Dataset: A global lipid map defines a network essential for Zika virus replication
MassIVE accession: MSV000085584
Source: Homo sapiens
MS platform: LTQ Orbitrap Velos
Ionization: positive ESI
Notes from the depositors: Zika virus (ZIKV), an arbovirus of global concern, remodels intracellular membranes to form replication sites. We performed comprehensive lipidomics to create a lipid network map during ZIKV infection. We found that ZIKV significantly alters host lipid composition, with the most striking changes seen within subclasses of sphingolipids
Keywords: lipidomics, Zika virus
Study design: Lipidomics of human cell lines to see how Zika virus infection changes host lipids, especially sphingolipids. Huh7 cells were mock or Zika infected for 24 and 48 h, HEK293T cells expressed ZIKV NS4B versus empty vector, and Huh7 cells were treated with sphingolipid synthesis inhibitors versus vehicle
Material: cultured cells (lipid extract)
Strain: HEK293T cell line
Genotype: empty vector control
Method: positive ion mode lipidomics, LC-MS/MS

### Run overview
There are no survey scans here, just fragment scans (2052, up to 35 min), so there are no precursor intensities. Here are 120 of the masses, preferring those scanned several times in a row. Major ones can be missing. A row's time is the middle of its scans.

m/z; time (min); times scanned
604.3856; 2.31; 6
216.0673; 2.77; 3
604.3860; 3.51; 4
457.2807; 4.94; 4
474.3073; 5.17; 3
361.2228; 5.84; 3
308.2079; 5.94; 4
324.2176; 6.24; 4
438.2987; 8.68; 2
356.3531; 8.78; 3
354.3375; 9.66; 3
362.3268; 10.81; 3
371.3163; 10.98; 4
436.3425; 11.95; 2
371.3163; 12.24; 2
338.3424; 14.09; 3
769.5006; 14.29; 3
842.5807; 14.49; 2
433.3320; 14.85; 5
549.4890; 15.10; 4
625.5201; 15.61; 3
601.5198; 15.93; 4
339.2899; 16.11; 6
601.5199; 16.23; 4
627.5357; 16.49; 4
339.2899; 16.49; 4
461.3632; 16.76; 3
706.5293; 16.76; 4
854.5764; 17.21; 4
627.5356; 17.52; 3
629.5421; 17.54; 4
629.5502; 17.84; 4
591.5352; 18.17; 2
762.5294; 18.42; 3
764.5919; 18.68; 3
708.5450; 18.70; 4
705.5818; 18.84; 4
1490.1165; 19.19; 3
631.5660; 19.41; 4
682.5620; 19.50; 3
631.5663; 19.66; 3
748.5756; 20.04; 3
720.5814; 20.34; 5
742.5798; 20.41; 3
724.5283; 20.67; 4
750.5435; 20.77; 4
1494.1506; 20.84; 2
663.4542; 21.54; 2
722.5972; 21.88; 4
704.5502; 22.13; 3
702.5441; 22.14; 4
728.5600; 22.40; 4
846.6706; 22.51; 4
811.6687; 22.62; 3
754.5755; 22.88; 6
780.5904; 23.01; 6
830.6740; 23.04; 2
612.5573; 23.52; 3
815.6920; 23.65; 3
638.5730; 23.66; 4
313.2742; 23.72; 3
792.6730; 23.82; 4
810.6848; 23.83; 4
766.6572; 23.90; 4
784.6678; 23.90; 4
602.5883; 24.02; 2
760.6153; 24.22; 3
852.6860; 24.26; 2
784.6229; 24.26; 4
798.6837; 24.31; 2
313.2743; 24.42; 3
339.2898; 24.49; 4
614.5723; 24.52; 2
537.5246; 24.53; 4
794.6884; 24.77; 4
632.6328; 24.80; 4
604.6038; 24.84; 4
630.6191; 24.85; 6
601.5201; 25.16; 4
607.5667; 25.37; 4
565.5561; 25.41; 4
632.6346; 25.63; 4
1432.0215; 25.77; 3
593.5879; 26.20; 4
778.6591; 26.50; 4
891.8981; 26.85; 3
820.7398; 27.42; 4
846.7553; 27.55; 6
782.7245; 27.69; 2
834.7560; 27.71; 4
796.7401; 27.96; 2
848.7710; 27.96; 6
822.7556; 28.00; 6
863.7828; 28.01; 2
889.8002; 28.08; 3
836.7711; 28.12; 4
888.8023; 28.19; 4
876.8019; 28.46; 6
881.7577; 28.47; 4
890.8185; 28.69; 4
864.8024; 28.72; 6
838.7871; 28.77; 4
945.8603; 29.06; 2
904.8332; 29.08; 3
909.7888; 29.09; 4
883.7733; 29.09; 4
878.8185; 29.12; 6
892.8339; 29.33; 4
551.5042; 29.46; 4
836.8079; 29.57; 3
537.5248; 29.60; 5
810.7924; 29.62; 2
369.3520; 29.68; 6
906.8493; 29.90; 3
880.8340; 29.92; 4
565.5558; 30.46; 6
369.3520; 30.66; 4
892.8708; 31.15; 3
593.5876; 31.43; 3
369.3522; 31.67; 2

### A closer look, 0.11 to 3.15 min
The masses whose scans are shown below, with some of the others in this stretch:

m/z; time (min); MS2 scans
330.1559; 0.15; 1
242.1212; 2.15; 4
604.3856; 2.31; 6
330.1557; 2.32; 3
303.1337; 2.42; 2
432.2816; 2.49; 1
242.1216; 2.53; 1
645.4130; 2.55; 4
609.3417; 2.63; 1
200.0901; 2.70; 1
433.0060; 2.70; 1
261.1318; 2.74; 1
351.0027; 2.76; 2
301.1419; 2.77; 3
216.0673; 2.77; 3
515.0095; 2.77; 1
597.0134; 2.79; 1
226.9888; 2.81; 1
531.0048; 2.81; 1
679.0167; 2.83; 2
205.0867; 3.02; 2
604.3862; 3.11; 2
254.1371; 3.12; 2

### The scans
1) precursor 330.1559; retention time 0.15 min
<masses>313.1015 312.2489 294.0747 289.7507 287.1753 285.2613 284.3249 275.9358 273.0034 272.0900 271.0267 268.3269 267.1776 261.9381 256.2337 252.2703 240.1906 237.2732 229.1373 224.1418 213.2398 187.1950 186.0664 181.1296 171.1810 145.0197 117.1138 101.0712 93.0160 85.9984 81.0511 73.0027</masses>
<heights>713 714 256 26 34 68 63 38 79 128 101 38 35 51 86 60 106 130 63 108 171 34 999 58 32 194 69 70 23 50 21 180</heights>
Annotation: Small ions: 117.1138 C4H13N4+, 101.0712 C4H9N2O+. Formula: undetermined. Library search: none.

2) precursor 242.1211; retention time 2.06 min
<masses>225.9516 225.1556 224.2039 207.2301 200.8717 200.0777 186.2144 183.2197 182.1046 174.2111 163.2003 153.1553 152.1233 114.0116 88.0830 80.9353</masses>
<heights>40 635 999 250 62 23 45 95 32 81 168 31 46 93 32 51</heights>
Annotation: Tentative composition C12H20NO2S+. A better scan would help confirm this. Some main peaks are unassigned, so the spectrum may be mixed.

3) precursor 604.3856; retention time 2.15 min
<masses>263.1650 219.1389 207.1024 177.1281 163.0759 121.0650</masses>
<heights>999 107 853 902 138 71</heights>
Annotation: [M+NH4]+ of C34H50O8, probably Cc1cc(CCC(=O)OCCOCCOCCOC(=O)CCc2cc(C)c(O)c(C(C)(C)C)c2)cc(C(C)(C)C)c1O. (p = 0.83).
Chance of each structure for C34H50O8 [M+NH4]+: Cc1cc(CCC(=O)OCCOCCOCCOC(=O)CCc2cc(C)c(O)c(C(C)(C)C)c2)cc(C(C)(C)C)c1O: 0.83 | something else: 0.17
Peak formulas, by exact mass: 121.0650 = C8H9O+ | 163.0759 = C10H11O2+ | 177.1281 = C12H17O+ from *Cc1cc(C)c(O)c(C(C)(C)C)c1 | 207.1024 = C12H15O3+ | 219.1389 = C14H19O2+ from *C(=O)CCc1cc(C)c(O)c(C(C)(C)C)c1 | 263.1650 = C16H23O3+ from *CCOC(=O)CCc1cc(C)c(O)c(C(C)(C)C)c1

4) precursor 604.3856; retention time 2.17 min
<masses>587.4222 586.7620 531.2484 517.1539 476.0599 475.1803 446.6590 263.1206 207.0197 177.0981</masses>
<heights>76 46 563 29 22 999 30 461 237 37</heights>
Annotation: The ion is C34H54NO8+. A better scan would help confirm this. Some main peaks are unassigned, so the spectrum may be mixed.

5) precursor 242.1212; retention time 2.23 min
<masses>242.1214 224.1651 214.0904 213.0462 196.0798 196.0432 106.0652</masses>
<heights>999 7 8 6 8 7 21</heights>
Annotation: Likely formula C12H19NO2S ([M+H]+, ion C12H20NO2S+). A better scan would help confirm this. (p = 0.80).
Peak formulas, by exact mass: 106.0652 = C7H8N+ | 196.0798 = C10H14NOS+ (loss of C2H6O) | 214.0904 = C10H16NO2S+ (loss of C2H4) | 242.1214 = C12H20NO2S+ (precursor)

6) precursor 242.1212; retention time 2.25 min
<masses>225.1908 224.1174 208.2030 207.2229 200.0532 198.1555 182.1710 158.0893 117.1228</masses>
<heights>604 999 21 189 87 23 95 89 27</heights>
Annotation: Tentative composition C12H20NO2S+. A better scan would help confirm this. Some main peaks are unassigned, so the spectrum may be mixed.

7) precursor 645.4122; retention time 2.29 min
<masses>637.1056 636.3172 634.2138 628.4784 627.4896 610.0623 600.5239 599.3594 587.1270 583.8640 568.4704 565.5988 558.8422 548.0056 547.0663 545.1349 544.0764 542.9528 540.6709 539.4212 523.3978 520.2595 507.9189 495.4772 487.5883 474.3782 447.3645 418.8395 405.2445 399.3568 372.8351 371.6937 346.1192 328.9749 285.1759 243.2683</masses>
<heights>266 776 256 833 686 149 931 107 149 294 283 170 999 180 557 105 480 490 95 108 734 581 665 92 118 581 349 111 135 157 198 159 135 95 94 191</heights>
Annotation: The ion is C36H57N2O8+. Another ion of the same compound would help confirm this. Some main peaks are unassigned, so the spectrum may be mixed.

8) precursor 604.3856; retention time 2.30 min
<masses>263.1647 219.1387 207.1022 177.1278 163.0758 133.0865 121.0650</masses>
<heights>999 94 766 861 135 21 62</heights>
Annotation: [M+NH4]+ of C34H50O8, probably Cc1cc(CCC(=O)OCCOCCOCCOC(=O)CCc2cc(C)c(O)c(C(C)(C)C)c2)cc(C(C)(C)C)c1O. (p = 0.83). Likely class: Benzene and substituted derivatives.
Chance of each structure for C34H50O8 [M+NH4]+: Cc1cc(CCC(=O)OCCOCCOCCOC(=O)CCc2cc(C)c(O)c(C(C)(C)C)c2)cc(C(C)(C)C)c1O: 0.83 | something else: 0.17
Peak formulas, by exact mass: 121.0650 = C8H9O+ | 163.0758 = C10H11O2+ | 177.1278 = C12H17O+ from *Cc1cc(C)c(O)c(C(C)(C)C)c1 | 207.1022 = C12H15O3+ | 219.1387 = C14H19O2+ from *C(=O)CCc1cc(C)c(O)c(C(C)(C)C)c1 | 263.1647 = C16H23O3+ from *CCOC(=O)CCc1cc(C)c(O)c(C(C)(C)C)c1

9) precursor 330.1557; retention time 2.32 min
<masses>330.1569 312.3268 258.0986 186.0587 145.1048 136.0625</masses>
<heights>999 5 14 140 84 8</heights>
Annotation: Ranked ion formulas (unconfirmed): C16H28NO2S2+ 0.75. If right, neutral C16H27NO2S2, [M+H]+. If C16H28NO2S2+: fragments: 258.0986 C12H20NOS2+, 186.0587 C8H12NO2S+, 145.1048 C8H17S+. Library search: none.

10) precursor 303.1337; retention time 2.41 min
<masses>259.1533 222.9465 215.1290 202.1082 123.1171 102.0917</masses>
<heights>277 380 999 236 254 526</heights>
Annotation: Small ions: 123.1171 C9H15+, 102.0917 C5H12NO+. Formula: undetermined. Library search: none.

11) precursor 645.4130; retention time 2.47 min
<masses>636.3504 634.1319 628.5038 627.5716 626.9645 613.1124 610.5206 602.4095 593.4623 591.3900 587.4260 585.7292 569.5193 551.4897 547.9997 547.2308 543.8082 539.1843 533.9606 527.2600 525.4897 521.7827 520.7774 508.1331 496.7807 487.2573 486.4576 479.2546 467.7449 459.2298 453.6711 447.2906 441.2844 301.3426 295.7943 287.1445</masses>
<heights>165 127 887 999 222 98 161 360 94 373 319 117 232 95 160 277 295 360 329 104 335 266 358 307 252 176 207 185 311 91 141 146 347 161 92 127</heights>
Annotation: Tentative composition C36H57N2O8+. Another ion of the same compound would help confirm this. Some main peaks are unassigned, so the spectrum may be mixed.

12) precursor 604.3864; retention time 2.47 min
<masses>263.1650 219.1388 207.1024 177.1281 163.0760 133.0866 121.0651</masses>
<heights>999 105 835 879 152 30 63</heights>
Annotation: [M+NH4]+ of C34H50O8, probably Cc1cc(CCC(=O)OCCOCCOCCOC(=O)CCc2cc(C)c(O)c(C(C)(C)C)c2)cc(C(C)(C)C)c1O. (p = 0.83). Likely class: Benzene and substituted derivatives.
Chance of each structure for C34H50O8 [M+NH4]+: Cc1cc(CCC(=O)OCCOCCOCCOC(=O)CCc2cc(C)c(O)c(C(C)(C)C)c2)cc(C(C)(C)C)c1O: 0.83 | something else: 0.17
Peak formulas, by exact mass: 121.0651 = C8H9O+ | 163.0760 = C10H11O2+ | 177.1281 = C12H17O+ from *Cc1cc(C)c(O)c(C(C)(C)C)c1 | 207.1024 = C12H15O3+ | 219.1388 = C14H19O2+ from *C(=O)CCc1cc(C)c(O)c(C(C)(C)C)c1 | 263.1650 = C16H23O3+ from *CCOC(=O)CCc1cc(C)c(O)c(C(C)(C)C)c1

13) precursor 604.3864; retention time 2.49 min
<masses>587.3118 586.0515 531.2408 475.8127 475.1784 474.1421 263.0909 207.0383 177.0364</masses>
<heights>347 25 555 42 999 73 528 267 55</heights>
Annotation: The ion is C34H54NO8+. A better scan would help confirm this. Some main peaks are unassigned, so the spectrum may be mixed.

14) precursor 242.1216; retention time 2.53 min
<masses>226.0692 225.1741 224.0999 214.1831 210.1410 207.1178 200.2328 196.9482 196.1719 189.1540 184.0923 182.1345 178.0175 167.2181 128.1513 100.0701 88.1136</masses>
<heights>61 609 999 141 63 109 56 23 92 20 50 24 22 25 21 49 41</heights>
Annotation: Tentative composition C12H20NO2S+. A better scan would help confirm this. Some main peaks are unassigned, so the spectrum may be mixed.

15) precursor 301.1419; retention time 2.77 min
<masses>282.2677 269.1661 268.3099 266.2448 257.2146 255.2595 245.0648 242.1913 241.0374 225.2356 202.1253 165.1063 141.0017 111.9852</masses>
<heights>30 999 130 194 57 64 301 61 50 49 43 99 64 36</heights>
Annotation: Tentative composition C16H22NaO4+. Another ion of the same compound would help confirm this. Some main peaks are unassigned, so the spectrum may be mixed.

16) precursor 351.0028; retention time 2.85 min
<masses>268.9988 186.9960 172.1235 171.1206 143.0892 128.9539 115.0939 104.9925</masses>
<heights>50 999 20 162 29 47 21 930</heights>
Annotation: Likely salt cluster ion: C8H12O8Na5+. (p = 0.97)

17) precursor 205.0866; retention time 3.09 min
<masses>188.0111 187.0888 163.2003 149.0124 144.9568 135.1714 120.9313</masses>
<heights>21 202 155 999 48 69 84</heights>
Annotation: Likely inorganic or metal-containing ion. A better scan would help confirm this. (p = 0.78)

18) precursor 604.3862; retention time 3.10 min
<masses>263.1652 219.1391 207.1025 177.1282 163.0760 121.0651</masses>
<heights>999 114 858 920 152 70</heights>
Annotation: [M+NH4]+ of C34H50O8, probably Cc1cc(CCC(=O)OCCOCCOCCOC(=O)CCc2cc(C)c(O)c(C(C)(C)C)c2)cc(C(C)(C)C)c1O. (p = 0.83).
Chance of each structure for C34H50O8 [M+NH4]+: Cc1cc(CCC(=O)OCCOCCOCCOC(=O)CCc2cc(C)c(O)c(C(C)(C)C)c2)cc(C(C)(C)C)c1O: 0.83 | something else: 0.17
Peak formulas, by exact mass: 121.0651 = C8H9O+ | 163.0760 = C10H11O2+ | 177.1282 = C12H17O+ from *Cc1cc(C)c(O)c(C(C)(C)C)c1 | 207.1025 = C12H15O3+ | 219.1391 = C14H19O2+ from *C(=O)CCc1cc(C)c(O)c(C(C)(C)C)c1 | 263.1652 = C16H23O3+ from *CCOC(=O)CCc1cc(C)c(O)c(C(C)(C)C)c1

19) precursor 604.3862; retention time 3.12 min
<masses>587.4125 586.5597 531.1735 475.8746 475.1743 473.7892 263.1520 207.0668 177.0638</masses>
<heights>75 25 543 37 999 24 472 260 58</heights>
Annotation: The ion is C34H54NO8+. A better scan would help confirm this. Some main peaks are unassigned, so the spectrum may be mixed.

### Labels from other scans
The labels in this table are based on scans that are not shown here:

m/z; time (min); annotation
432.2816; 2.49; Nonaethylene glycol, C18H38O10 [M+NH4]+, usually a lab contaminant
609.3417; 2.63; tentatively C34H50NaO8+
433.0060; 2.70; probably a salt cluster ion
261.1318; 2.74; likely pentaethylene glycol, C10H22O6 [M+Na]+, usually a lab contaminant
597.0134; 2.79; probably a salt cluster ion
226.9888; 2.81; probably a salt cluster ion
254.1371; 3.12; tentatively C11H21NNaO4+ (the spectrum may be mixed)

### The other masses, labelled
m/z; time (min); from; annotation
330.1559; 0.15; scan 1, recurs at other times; not assigned (perhaps background, or a peak's tail)
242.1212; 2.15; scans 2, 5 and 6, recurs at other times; probably C12H19NO2S [M+H]+ (perhaps background, or a peak's tail)
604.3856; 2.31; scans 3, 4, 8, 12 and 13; likely Cc1cc(CCC(=O)OCCOCCOCCOC(=O)CCc2cc(C)c(O)c(C(C)(C)C)c2)cc(C(C)(C)C)c1O, C34H50O8 [M+NH4]+, usually a lab contaminant
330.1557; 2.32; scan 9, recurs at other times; not assigned (perhaps background, or a peak's tail)
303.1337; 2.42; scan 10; not assigned
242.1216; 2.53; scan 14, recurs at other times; tentatively C12H20NO2S+ (the spectrum may be mixed) (perhaps background, or a peak's tail)
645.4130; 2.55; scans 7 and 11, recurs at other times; probably C36H57N2O8+ (the spectrum may be mixed) (perhaps background, or a peak's tail)
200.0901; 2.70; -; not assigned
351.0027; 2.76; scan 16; probably a salt cluster ion
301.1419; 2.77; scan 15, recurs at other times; tentatively C16H22NaO4+ (the spectrum may be mixed) (perhaps background, or a peak's tail)
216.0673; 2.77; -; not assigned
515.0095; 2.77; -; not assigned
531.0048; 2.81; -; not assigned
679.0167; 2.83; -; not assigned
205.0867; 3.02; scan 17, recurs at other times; probably an inorganic or metal-containing ion (perhaps background, or a peak's tail)
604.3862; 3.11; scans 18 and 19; likely Cc1cc(CCC(=O)OCCOCCOCCOC(=O)CCc2cc(C)c(O)c(C(C)(C)C)c2)cc(C(C)(C)C)c1O, C34H50O8 [M+NH4]+, usually a lab contaminant